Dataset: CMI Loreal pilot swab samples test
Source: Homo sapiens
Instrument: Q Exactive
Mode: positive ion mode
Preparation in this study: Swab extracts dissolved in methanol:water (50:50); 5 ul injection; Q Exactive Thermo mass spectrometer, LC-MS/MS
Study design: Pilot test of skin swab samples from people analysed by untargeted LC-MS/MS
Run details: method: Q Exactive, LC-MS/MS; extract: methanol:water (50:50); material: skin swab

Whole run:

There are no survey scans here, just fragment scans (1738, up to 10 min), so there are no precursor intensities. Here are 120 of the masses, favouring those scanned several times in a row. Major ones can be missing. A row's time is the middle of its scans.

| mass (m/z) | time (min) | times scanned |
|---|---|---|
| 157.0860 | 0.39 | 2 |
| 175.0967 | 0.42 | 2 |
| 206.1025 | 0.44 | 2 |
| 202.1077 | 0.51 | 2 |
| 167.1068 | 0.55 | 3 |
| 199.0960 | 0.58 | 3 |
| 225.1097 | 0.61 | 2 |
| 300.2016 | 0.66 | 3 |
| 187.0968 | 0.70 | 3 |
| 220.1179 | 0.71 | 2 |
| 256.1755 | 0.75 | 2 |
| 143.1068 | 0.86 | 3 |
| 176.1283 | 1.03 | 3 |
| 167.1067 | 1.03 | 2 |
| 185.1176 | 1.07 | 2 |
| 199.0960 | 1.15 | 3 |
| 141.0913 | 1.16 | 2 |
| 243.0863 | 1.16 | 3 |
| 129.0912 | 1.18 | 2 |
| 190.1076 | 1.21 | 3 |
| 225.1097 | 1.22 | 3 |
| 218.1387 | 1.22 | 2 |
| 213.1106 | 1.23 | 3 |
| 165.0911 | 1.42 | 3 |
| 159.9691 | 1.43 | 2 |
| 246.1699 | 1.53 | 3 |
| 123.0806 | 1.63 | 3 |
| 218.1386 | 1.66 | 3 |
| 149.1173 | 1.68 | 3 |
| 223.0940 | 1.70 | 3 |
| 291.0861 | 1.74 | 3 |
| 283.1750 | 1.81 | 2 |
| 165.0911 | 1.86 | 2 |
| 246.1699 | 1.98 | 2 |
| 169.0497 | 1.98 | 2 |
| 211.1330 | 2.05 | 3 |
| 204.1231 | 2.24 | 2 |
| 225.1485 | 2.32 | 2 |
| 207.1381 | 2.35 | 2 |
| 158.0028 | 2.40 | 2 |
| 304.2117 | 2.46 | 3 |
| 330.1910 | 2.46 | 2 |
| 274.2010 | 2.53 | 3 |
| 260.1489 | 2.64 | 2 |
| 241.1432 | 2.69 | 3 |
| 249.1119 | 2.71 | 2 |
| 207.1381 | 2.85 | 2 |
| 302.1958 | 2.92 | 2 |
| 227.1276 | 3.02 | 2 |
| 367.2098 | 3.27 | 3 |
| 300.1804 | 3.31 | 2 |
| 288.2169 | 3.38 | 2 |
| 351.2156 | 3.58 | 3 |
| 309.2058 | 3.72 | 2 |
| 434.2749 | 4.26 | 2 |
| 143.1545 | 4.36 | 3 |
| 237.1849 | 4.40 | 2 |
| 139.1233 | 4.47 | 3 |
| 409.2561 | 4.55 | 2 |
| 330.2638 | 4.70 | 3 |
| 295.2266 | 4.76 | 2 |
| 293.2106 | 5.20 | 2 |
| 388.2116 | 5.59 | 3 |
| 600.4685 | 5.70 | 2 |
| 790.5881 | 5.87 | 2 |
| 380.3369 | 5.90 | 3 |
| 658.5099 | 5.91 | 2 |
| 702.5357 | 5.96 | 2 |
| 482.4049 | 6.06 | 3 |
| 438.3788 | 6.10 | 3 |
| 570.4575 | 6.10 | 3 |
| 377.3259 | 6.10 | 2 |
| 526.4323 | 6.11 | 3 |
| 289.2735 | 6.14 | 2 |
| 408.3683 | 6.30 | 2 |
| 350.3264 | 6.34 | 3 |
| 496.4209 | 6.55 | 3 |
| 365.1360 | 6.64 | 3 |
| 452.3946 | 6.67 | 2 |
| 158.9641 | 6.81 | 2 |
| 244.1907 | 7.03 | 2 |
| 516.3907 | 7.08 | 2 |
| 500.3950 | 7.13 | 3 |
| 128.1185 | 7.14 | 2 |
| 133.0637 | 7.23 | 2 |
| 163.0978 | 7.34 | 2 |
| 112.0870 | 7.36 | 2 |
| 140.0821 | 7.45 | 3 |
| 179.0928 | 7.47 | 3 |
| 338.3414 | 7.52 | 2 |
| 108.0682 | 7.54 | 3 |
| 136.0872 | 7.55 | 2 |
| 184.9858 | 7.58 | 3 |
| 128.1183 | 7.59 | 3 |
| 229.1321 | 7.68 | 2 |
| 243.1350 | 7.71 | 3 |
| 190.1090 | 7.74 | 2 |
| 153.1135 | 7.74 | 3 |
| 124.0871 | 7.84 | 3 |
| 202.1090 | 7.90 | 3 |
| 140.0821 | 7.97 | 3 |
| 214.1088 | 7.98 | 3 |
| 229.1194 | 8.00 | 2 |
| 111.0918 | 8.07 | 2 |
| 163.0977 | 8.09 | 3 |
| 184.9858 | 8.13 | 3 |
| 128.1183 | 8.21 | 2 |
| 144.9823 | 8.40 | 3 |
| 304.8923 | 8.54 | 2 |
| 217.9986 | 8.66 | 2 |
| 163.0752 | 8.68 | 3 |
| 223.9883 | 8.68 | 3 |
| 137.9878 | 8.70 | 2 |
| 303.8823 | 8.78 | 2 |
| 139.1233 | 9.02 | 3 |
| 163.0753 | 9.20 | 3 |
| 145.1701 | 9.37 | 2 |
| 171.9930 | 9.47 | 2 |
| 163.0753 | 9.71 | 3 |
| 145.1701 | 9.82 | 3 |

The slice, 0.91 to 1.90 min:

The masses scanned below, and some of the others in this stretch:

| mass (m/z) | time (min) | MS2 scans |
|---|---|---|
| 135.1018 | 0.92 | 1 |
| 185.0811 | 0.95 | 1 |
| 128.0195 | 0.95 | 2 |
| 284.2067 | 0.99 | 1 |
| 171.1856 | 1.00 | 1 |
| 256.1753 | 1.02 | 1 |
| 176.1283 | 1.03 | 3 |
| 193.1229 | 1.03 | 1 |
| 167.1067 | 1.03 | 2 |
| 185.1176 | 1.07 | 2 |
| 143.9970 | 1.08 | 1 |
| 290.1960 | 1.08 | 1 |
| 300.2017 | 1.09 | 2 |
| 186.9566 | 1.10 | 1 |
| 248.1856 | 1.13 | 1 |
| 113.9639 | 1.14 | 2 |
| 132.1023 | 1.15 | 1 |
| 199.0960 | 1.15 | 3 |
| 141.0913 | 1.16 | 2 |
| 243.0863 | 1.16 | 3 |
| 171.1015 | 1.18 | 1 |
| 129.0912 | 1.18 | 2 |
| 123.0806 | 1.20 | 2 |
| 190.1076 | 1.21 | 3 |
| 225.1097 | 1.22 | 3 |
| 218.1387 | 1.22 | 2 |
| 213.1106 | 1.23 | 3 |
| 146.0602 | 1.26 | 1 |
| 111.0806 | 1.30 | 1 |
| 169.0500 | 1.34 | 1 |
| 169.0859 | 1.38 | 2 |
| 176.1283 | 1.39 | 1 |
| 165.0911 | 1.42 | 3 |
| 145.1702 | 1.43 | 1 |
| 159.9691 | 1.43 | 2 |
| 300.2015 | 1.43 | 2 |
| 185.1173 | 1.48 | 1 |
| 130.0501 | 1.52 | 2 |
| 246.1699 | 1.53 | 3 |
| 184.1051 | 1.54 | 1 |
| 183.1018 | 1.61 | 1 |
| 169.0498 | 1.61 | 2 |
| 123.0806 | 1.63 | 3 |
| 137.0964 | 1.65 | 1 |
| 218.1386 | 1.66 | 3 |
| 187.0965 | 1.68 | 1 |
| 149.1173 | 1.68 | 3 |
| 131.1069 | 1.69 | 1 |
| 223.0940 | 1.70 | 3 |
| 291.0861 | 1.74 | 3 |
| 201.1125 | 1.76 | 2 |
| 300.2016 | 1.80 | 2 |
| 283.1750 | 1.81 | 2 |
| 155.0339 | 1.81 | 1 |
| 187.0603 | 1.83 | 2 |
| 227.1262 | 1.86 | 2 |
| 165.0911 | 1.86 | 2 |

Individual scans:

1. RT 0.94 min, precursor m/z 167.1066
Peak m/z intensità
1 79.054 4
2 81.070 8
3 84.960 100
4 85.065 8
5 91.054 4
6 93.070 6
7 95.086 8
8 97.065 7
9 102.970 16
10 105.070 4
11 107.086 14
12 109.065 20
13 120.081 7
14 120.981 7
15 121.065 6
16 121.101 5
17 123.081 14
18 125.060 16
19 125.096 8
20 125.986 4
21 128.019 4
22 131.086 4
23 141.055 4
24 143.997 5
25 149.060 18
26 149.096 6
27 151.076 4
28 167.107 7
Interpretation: Ion C10H15O2+, likely [M+H]+ of C10H14O2; structure open. Much of the strong signal is not assigned to this ion.

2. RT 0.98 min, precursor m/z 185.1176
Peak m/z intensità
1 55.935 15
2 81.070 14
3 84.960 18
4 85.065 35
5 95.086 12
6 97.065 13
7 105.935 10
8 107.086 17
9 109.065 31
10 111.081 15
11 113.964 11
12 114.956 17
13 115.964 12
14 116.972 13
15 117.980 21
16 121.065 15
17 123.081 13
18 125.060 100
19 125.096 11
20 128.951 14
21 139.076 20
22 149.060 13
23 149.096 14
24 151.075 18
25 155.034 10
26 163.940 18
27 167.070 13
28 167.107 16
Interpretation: Ion C10H17O3+, likely [M+H]+ of C10H16O3; structure open. Estimated probability 0.85.
Peaks: 167.107 = C10H15O2+ (loss of H2O) | 151.075 = C9H11O2+ | 149.096 = C10H13O+ (loss of 2 H2O) | 139.076 = C8H11O2+ (loss of C2H6O) | 125.096 = C8H13O+ (loss of C2H4O2) | 125.060 = C7H9O2+ (loss of C3H8O) | 123.081 = C8H11O+ (loss of C2H6O2) | 121.065 = C8H9O+ | 111.081 = C7H11O+ (loss of C3H6O2) | 109.065 = C7H9O+ (loss of C3H8O2) | 107.086 = C8H11+ (loss of C2H6O3) | 97.065 = C6H9O+ (loss of C4H8O2) | 95.086 = C7H11+ (loss of C3H6O3) | 85.065 = C5H9O+ (loss of C5H8O2) | 81.070 = C6H9+ (loss of C4H8O3)

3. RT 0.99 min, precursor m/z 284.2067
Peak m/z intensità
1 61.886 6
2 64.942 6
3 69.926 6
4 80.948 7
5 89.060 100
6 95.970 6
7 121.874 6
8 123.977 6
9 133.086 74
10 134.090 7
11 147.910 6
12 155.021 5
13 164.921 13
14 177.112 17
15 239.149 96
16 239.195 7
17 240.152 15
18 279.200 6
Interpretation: Ion C12H30NO6+, likely [M+NH4]+ of C12H26O6; structure open. Estimated probability 0.81. Likely class: Organooxygen compounds. This scan alone may not settle the call.
Peaks: 239.149 = C10H23O6+ (loss of C2H7N) | 133.086 = C6H13O3+ | 89.060 = C4H9O2+
Structure candidates for C12H26O6 [M+NH4]+, most likely first: 3,6,9,12,15-Pentaoxaheptadecan-1-ol, CCOCCOCCOCCOCCOCCO 0.13 | not listed 0.87

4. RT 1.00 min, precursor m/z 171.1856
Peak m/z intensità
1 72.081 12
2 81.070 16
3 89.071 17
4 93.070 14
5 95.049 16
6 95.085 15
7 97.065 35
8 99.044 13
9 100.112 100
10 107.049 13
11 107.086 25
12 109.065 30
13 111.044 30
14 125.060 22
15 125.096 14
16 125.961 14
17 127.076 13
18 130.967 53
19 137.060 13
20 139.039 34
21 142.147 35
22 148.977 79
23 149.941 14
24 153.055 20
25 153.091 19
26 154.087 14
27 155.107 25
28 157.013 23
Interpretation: Ion C10H23N2+, likely [M+H]+ of C10H22N2; structure open. Much of the strong signal is not assigned to this ion.

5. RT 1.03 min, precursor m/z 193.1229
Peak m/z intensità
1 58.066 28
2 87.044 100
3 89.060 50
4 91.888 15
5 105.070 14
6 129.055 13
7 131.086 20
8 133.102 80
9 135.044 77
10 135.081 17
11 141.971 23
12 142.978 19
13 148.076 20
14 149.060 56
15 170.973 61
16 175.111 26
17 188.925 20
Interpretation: Best ion formula, uncertain: C12H17O2+. Estimated probability 0.79.
Peaks: 175.111 = C12H15O+ (loss of H2O) | 149.060 = C9H9O2+ (loss of C3H8) | 135.081 = C9H11O+ (loss of C3H6O) | 135.044 = C8H7O2+ (loss of C4H10) | 133.102 = C10H13+ (loss of C2H4O2) | 131.086 = C10H11+ (loss of C2H6O2) | 105.070 = C8H9+ (loss of C4H8O2) | 87.044 = C4H7O2+ (loss of C8H10)
Structure candidates for C12H16O2 [M+H]+, most likely first: Dimethylbenzylcarbinyl acetate, CC(=O)OC(C)(C)Cc1ccccc1 0.32 | CC(=O)OC1CC2CC1C1CC=CC21 0.04 | 8-tricyclo[5.2.1.02,6]dec-4-enyl acetate, CC(=O)OC1CC2CC1C1C=CCC21 0.03 | not listed 0.61

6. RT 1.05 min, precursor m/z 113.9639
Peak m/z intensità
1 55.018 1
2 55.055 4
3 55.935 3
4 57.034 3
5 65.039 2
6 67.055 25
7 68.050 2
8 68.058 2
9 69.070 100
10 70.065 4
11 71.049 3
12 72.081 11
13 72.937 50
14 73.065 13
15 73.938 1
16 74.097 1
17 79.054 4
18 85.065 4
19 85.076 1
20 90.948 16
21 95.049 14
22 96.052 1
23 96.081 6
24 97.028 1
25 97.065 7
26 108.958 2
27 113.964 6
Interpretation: No confident match or formula.

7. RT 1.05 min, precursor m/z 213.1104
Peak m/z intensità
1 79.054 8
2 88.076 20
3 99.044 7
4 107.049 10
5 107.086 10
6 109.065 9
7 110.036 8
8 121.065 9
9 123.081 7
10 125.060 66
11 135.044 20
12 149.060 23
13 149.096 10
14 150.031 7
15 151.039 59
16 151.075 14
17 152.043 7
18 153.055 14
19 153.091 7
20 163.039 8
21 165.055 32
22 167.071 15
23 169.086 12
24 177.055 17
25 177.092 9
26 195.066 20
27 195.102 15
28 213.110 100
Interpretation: Best ion formula, uncertain: C9H18NaO4+. The call may need more than this one scan.

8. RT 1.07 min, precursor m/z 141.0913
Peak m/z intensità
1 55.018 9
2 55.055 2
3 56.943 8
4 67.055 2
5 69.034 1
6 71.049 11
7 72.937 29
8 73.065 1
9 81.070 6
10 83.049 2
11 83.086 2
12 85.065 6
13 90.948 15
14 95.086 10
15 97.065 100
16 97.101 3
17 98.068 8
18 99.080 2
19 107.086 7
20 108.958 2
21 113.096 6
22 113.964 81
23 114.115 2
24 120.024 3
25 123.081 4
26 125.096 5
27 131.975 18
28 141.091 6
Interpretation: The ion is C8H13O2+. Much of the strong signal is not assigned to this ion.

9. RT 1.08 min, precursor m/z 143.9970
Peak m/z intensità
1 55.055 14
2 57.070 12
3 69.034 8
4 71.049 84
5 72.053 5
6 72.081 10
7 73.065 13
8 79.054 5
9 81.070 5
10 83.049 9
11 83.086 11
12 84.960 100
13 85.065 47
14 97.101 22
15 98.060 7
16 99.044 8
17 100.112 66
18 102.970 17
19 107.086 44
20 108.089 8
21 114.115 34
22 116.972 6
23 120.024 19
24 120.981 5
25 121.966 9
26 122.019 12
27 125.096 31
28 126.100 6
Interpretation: By mass alone: 69.034 C4H5O+.

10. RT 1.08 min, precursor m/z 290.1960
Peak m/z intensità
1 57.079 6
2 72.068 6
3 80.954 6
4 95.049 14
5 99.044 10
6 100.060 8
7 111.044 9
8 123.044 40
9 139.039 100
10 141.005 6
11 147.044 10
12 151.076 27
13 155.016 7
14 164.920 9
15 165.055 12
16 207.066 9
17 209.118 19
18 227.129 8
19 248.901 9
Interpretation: By mass alone: 99.044 C5H7O2+.

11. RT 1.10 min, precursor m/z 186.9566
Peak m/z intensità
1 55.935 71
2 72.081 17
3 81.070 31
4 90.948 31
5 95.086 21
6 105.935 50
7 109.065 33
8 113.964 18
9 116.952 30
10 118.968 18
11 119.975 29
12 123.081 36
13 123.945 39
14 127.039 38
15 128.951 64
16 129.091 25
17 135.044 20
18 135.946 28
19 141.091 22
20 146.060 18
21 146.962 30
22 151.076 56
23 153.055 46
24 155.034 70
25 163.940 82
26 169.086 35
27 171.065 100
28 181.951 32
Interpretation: Probably not a sample metabolite as such: iron adduct ion, FeC4H5NO4+. Estimated probability 0.90.

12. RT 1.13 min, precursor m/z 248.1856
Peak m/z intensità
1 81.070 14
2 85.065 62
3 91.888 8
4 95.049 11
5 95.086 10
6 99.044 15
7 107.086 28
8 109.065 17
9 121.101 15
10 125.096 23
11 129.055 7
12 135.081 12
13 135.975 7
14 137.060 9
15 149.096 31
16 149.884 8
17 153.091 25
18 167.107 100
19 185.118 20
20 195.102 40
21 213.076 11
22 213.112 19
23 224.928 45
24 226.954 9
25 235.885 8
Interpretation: Ion C12H26NO4+, likely [M+NH4]+ of C12H22O4; structure open. Estimated probability 0.74.
Peaks: 185.118 = C10H17O3+ | 167.107 = C10H15O2+ | 153.091 = C9H13O2+ | 149.096 = C10H13O+ | 135.081 = C9H11O+ | 129.055 = C6H9O3+ | 125.096 = C8H13O+ | 121.101 = C9H13+ | 109.065 = C7H9O+ | 107.086 = C8H11+ | 99.044 = C5H7O2+ | 95.086 = C7H11+ | 95.049 = C6H7O+ | 85.065 = C5H9O+ (loss of C7H17NO3) | 81.070 = C6H9+

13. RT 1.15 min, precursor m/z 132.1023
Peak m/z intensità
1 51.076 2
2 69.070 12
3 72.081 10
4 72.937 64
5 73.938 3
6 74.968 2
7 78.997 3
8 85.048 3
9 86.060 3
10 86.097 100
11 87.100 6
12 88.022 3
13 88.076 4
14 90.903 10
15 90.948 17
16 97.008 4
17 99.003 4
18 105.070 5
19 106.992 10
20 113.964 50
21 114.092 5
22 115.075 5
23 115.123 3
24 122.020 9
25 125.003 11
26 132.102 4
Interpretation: Ion C6H14NO2+, likely [M+H]+ of C6H13NO2; structure open. Much of the strong signal is not assigned to this ion.

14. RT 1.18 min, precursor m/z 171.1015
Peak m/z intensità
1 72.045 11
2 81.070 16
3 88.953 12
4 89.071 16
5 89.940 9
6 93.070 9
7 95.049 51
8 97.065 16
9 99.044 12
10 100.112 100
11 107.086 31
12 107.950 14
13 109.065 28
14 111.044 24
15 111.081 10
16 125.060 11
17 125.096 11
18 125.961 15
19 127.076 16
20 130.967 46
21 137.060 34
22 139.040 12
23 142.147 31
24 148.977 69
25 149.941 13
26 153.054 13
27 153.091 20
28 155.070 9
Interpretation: Ion C9H15O3+, likely [M+H]+ of C9H14O3; structure open. Much of the strong signal is not assigned to this ion.

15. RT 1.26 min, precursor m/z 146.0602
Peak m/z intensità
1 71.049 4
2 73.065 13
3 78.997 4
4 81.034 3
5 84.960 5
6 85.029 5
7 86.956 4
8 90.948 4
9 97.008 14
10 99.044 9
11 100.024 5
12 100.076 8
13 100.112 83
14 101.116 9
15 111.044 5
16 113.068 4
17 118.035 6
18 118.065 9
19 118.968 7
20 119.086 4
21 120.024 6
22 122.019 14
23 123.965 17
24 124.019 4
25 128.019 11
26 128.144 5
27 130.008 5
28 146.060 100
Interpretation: Best ion formula, uncertain: C9H8NO+. Much of the strong signal is not assigned to this ion.

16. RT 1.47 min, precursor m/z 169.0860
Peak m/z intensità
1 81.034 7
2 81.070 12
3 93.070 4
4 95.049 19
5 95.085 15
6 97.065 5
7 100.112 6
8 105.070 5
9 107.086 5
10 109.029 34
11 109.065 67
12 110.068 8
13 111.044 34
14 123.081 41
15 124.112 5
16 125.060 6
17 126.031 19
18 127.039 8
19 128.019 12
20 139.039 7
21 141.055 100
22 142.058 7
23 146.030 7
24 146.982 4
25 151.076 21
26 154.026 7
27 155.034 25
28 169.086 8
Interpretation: The ion is C9H13O3+. Estimated probability 1.00.
Peaks: 169.086 = C9H13O3+ precursor | 151.076 = C9H11O2+ (loss of H2O) | 141.055 = C7H9O3+ (loss of C2H4) | 139.039 = C7H7O3+ (loss of C2H6) | 127.039 = C6H7O3+ (loss of C3H6) | 126.031 = C6H6O3+• | 125.060 = C7H9O2+ (loss of C2H4O) | 123.081 = C8H11O+ (loss of CH2O2) | 111.044 = C6H7O2+ (loss of C3H6O) | 109.065 = C7H9O+ (loss of C2H4O2) | 109.029 = C6H5O2+ (loss of C3H8O) | 107.086 = C8H11+ (loss of CH2O3) | 105.070 = C8H9+ (loss of CH2O2 + H2O) | 97.065 = C6H9O+ (loss of C3H4O2) | 95.085 = C7H11+ (loss of C2H2O3) | 95.049 = C6H7O+ (loss of C3H6O2) | 93.070 = C7H9+ (loss of C2H4O3) | 81.070 = C6H9+ (loss of C3H4O3) | 81.034 = C5H5O+ (loss of C4H8O2)

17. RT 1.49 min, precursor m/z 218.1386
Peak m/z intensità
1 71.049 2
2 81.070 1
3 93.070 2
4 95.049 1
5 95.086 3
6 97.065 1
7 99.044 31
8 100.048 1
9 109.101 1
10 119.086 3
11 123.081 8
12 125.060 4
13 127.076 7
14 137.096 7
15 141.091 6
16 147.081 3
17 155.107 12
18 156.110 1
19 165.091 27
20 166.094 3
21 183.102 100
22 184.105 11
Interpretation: Ion C10H20NO4+, likely [M+NH4]+ of C10H16O4; structure open. Estimated probability 0.99.
Peaks: 183.102 = C10H15O3+ (loss of H2O + NH3) | 165.091 = C10H13O2+ (loss of 2 H2O + NH3) | 155.107 = C9H15O2+ (loss of CH5NO2) | 141.091 = C8H13O2+ (loss of C2H7NO2) | 137.096 = C9H13O+ | 127.076 = C7H11O2+ (loss of C3H9NO2) | 125.060 = C7H9O2+ | 123.081 = C8H11O+ | 99.044 = C5H7O2+ (loss of C5H13NO2)
Structure candidates for C10H16O4 [M+NH4]+, most likely first: 6,9-dioxo-decanoic acid, CC(=O)CCC(=O)CCCCC(=O)O 0.18 | not listed 0.82

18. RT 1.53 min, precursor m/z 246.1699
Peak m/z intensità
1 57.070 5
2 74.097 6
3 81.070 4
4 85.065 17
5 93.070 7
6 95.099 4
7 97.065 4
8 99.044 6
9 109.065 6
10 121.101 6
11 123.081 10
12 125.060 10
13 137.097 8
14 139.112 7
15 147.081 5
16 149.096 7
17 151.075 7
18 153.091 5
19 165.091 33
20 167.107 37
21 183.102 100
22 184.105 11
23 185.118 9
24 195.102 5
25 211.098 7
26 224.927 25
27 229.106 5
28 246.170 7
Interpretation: Ion C12H24NO4+, likely [M+NH4]+ of C12H20O4; structure open. Estimated probability 0.94.
Peaks: 246.170 = C12H24NO4+ precursor | 185.118 = C10H17O3+ (loss of C2H7NO) | 183.102 = C10H15O3+ | 167.107 = C10H15O2+ | 165.091 = C10H13O2+ | 153.091 = C9H13O2+ | 151.075 = C9H11O2+ | 149.096 = C10H13O+ | 147.081 = C10H11O+ | 139.112 = C9H15O+ (loss of C3H9NO3) | 137.097 = C9H13O+ | 125.060 = C7H9O2+ | 123.081 = C8H11O+ | 121.101 = C9H13+ | 109.065 = C7H9O+ | 99.044 = C5H7O2+ (loss of C7H17NO2) | 97.065 = C6H9O+ (loss of C6H15NO3) | 93.070 = C7H9+ | 85.065 = C5H9O+ (loss of C7H15NO3) | 81.070 = C6H9+ (loss of C6H15NO4) | 57.070 = C4H9+ (loss of C8H15NO4)

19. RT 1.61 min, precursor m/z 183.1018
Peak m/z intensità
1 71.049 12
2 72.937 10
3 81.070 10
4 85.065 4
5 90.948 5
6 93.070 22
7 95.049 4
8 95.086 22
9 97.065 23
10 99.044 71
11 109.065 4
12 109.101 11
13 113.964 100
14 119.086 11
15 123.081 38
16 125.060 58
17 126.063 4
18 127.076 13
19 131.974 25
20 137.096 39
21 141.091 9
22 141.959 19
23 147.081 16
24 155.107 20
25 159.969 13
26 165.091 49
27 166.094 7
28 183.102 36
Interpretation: Appears at about the same time as scan 17, and the two masses fit one molecule, C10H16O4, as [M+NH4]+ there and [M+H-H2O]+ here. The ion is then C10H15O3+.
Peaks: 183.102 = C10H15O3+ precursor | 165.091 = C10H13O2+ (loss of H2O) | 155.107 = C9H15O2+ (loss of CO) | 147.081 = C10H11O+ (loss of 2 H2O) | 141.091 = C8H13O2+ (loss of C2H2O) | 137.096 = C9H13O+ (loss of CH2O2) | 127.076 = C7H11O2+ (loss of C3H4O) | 125.060 = C7H9O2+ (loss of C3H6O) | 123.081 = C8H11O+ (loss of C2H4O2) | 119.086 = C9H11+ (loss of CH2O2 + H2O) | 109.101 = C8H13+ (loss of C2H2O3) | 109.065 = C7H9O+ (loss of C3H6O2) | 99.044 = C5H7O2+ (loss of C5H8O) | 97.065 = C6H9O+ (loss of C4H6O2) | 95.086 = C7H11+ (loss of C3H4O3) | 93.070 = C7H9+ (loss of C3H6O3) | 81.070 = C6H9+ (loss of C4H6O3) | 71.049 = C4H7O+ (loss of C6H8O2)

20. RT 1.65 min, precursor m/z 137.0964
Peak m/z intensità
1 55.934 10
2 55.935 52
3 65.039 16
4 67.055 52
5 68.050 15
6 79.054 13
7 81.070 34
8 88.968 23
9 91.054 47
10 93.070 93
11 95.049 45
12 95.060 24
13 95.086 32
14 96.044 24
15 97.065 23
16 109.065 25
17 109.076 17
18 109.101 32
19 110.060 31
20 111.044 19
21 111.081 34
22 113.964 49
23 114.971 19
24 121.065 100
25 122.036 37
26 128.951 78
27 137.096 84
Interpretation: The ion is C9H13O+. Estimated probability 1.00.
Peaks: 137.096 = C9H13O+ precursor | 121.065 = C8H9O+ (loss of CH4) | 111.081 = C7H11O+ (loss of C2H2) | 109.101 = C8H13+ (loss of CO) | 109.065 = C7H9O+ (loss of C2H4) | 97.065 = C6H9O+ (loss of C3H4) | 95.086 = C7H11+ (loss of C2H2O) | 95.049 = C6H7O+ (loss of C3H6) | 93.070 = C7H9+ (loss of C2H4O) | 91.054 = C7H7+ (loss of C2H6O) | 81.070 = C6H9+ (loss of C3H4O) | 79.054 = C6H7+ (loss of C3H6O) | 67.055 = C5H7+ (loss of C4H6O) | 65.039 = C5H5+ (loss of C4H8O)

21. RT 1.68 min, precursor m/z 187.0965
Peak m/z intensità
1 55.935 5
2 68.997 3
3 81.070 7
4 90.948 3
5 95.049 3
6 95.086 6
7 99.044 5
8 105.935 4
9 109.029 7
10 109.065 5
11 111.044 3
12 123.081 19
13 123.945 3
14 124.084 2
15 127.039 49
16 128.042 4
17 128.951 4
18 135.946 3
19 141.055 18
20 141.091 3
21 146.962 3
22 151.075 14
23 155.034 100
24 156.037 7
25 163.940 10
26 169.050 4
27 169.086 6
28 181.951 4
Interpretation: Ion C9H15O4+, likely [M+H]+ of C9H14O4; structure open. Much of the strong signal is not assigned to this ion.

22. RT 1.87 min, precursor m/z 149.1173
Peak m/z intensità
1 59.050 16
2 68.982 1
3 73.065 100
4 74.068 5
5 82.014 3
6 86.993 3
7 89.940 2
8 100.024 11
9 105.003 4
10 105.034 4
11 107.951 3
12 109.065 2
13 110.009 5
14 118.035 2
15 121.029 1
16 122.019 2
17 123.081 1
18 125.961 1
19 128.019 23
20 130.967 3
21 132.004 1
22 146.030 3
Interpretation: Ion C7H17O3+, likely [M+H]+ of C7H16O3; structure open. Estimated probability 0.98. Likely class: Organooxygen compounds.
Peaks: 73.065 = C4H9O+ (loss of C3H8O2) | 59.050 = C3H7O+ (loss of C4H10O2)

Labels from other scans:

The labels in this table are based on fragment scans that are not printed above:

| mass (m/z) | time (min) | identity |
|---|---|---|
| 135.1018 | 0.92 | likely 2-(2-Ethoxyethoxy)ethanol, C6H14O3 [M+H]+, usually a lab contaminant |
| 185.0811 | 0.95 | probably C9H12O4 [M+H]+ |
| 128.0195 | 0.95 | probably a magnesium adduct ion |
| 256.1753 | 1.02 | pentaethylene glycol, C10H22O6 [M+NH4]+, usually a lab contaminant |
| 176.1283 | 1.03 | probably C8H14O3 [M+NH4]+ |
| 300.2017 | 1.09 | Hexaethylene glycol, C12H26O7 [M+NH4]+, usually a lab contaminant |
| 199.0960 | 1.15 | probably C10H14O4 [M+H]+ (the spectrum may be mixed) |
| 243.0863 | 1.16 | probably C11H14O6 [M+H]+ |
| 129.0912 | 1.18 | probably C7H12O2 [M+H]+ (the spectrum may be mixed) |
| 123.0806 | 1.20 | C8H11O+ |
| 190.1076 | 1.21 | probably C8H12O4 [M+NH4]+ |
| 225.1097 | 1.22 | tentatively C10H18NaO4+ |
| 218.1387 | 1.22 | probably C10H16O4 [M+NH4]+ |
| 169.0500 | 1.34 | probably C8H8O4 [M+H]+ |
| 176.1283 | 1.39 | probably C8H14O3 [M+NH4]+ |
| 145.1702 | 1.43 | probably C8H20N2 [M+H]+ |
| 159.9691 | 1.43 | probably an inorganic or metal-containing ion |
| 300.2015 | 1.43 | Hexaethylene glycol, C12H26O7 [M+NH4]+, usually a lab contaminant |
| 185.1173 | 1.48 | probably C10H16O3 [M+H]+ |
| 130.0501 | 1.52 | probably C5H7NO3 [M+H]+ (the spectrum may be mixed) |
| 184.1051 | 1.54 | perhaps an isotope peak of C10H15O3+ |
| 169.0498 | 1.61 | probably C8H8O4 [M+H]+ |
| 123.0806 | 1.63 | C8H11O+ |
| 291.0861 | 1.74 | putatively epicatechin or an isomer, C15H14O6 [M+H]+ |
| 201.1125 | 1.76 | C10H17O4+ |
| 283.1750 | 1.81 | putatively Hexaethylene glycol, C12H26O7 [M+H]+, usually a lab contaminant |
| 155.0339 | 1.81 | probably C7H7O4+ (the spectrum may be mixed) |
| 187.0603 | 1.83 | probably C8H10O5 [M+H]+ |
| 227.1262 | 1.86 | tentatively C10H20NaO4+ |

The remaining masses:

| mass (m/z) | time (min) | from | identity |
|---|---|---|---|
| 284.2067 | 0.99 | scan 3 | probably C12H26O6 [M+NH4]+ |
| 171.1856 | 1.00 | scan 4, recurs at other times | probably C10H22N2 [M+H]+ (the spectrum may be mixed) (perhaps background, or a peak's tail) |
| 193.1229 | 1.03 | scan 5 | tentatively C12H17O2+ |
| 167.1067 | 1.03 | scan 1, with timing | probably [M+H-H2O]+ of the molecule that gives 185.1176 (C10H16O3) |
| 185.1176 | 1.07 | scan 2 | probably C10H16O3 [M+H]+ |
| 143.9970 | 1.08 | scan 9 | unlabelled |
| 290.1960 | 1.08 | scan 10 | unlabelled |
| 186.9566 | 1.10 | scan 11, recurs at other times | probably an iron adduct ion (perhaps background, or a peak's tail) |
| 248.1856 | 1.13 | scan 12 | probably C12H22O4 [M+NH4]+ |
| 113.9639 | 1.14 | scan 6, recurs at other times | unlabelled (perhaps background, or a peak's tail) |
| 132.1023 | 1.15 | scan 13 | probably C6H13NO2 [M+H]+ (the spectrum may be mixed) |
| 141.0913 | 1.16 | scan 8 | probably C8H13O2+ (the spectrum may be mixed) |
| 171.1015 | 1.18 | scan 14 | probably C9H14O3 [M+H]+ (the spectrum may be mixed) |
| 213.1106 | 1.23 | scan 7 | tentatively C9H18NaO4+ |
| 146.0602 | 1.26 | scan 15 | tentatively C9H8NO+ (the spectrum may be mixed) |
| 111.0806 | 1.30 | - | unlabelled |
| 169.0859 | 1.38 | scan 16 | C9H13O3+ |
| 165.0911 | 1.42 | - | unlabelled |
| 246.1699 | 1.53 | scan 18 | probably C12H20O4 [M+NH4]+ |
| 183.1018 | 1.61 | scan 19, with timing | probably [M+H-H2O]+ of the molecule that gives 218.1386 (C10H16O4) |
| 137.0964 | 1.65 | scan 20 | C9H13O+ |
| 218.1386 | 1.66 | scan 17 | probably C10H16O4 [M+NH4]+ |
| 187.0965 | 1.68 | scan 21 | probably C9H14O4 [M+H]+ (the spectrum may be mixed) |
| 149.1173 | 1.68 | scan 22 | probably C7H16O3 [M+H]+ |
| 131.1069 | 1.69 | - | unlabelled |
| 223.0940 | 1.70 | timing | probably [M+Na]+ of the molecule that gives 218.1386 (C10H16O4) |
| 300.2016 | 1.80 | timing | probably [M+NH4]+ of the molecule that gives 283.1750 (putatively Hexaethylene glycol), usually a lab contaminant |
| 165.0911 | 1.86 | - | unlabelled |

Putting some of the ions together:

- At 1.07 min, 2 masses probably come from one molecule, C10H16O3: 185.1176 [M+H]+ and 167.1067 [M+H-H2O]+.
- At 1.66 min, 3 masses probably come from one molecule, C10H16O4: 218.1386 [M+NH4]+, 223.0940 [M+Na]+ and 183.1018 [M+H-H2O]+.
- At 1.81 min, 2 masses probably come from one molecule, putatively Hexaethylene glycol (C12H26O7), usually a lab contaminant: 283.1750 [M+H]+ and 300.2016 [M+NH4]+.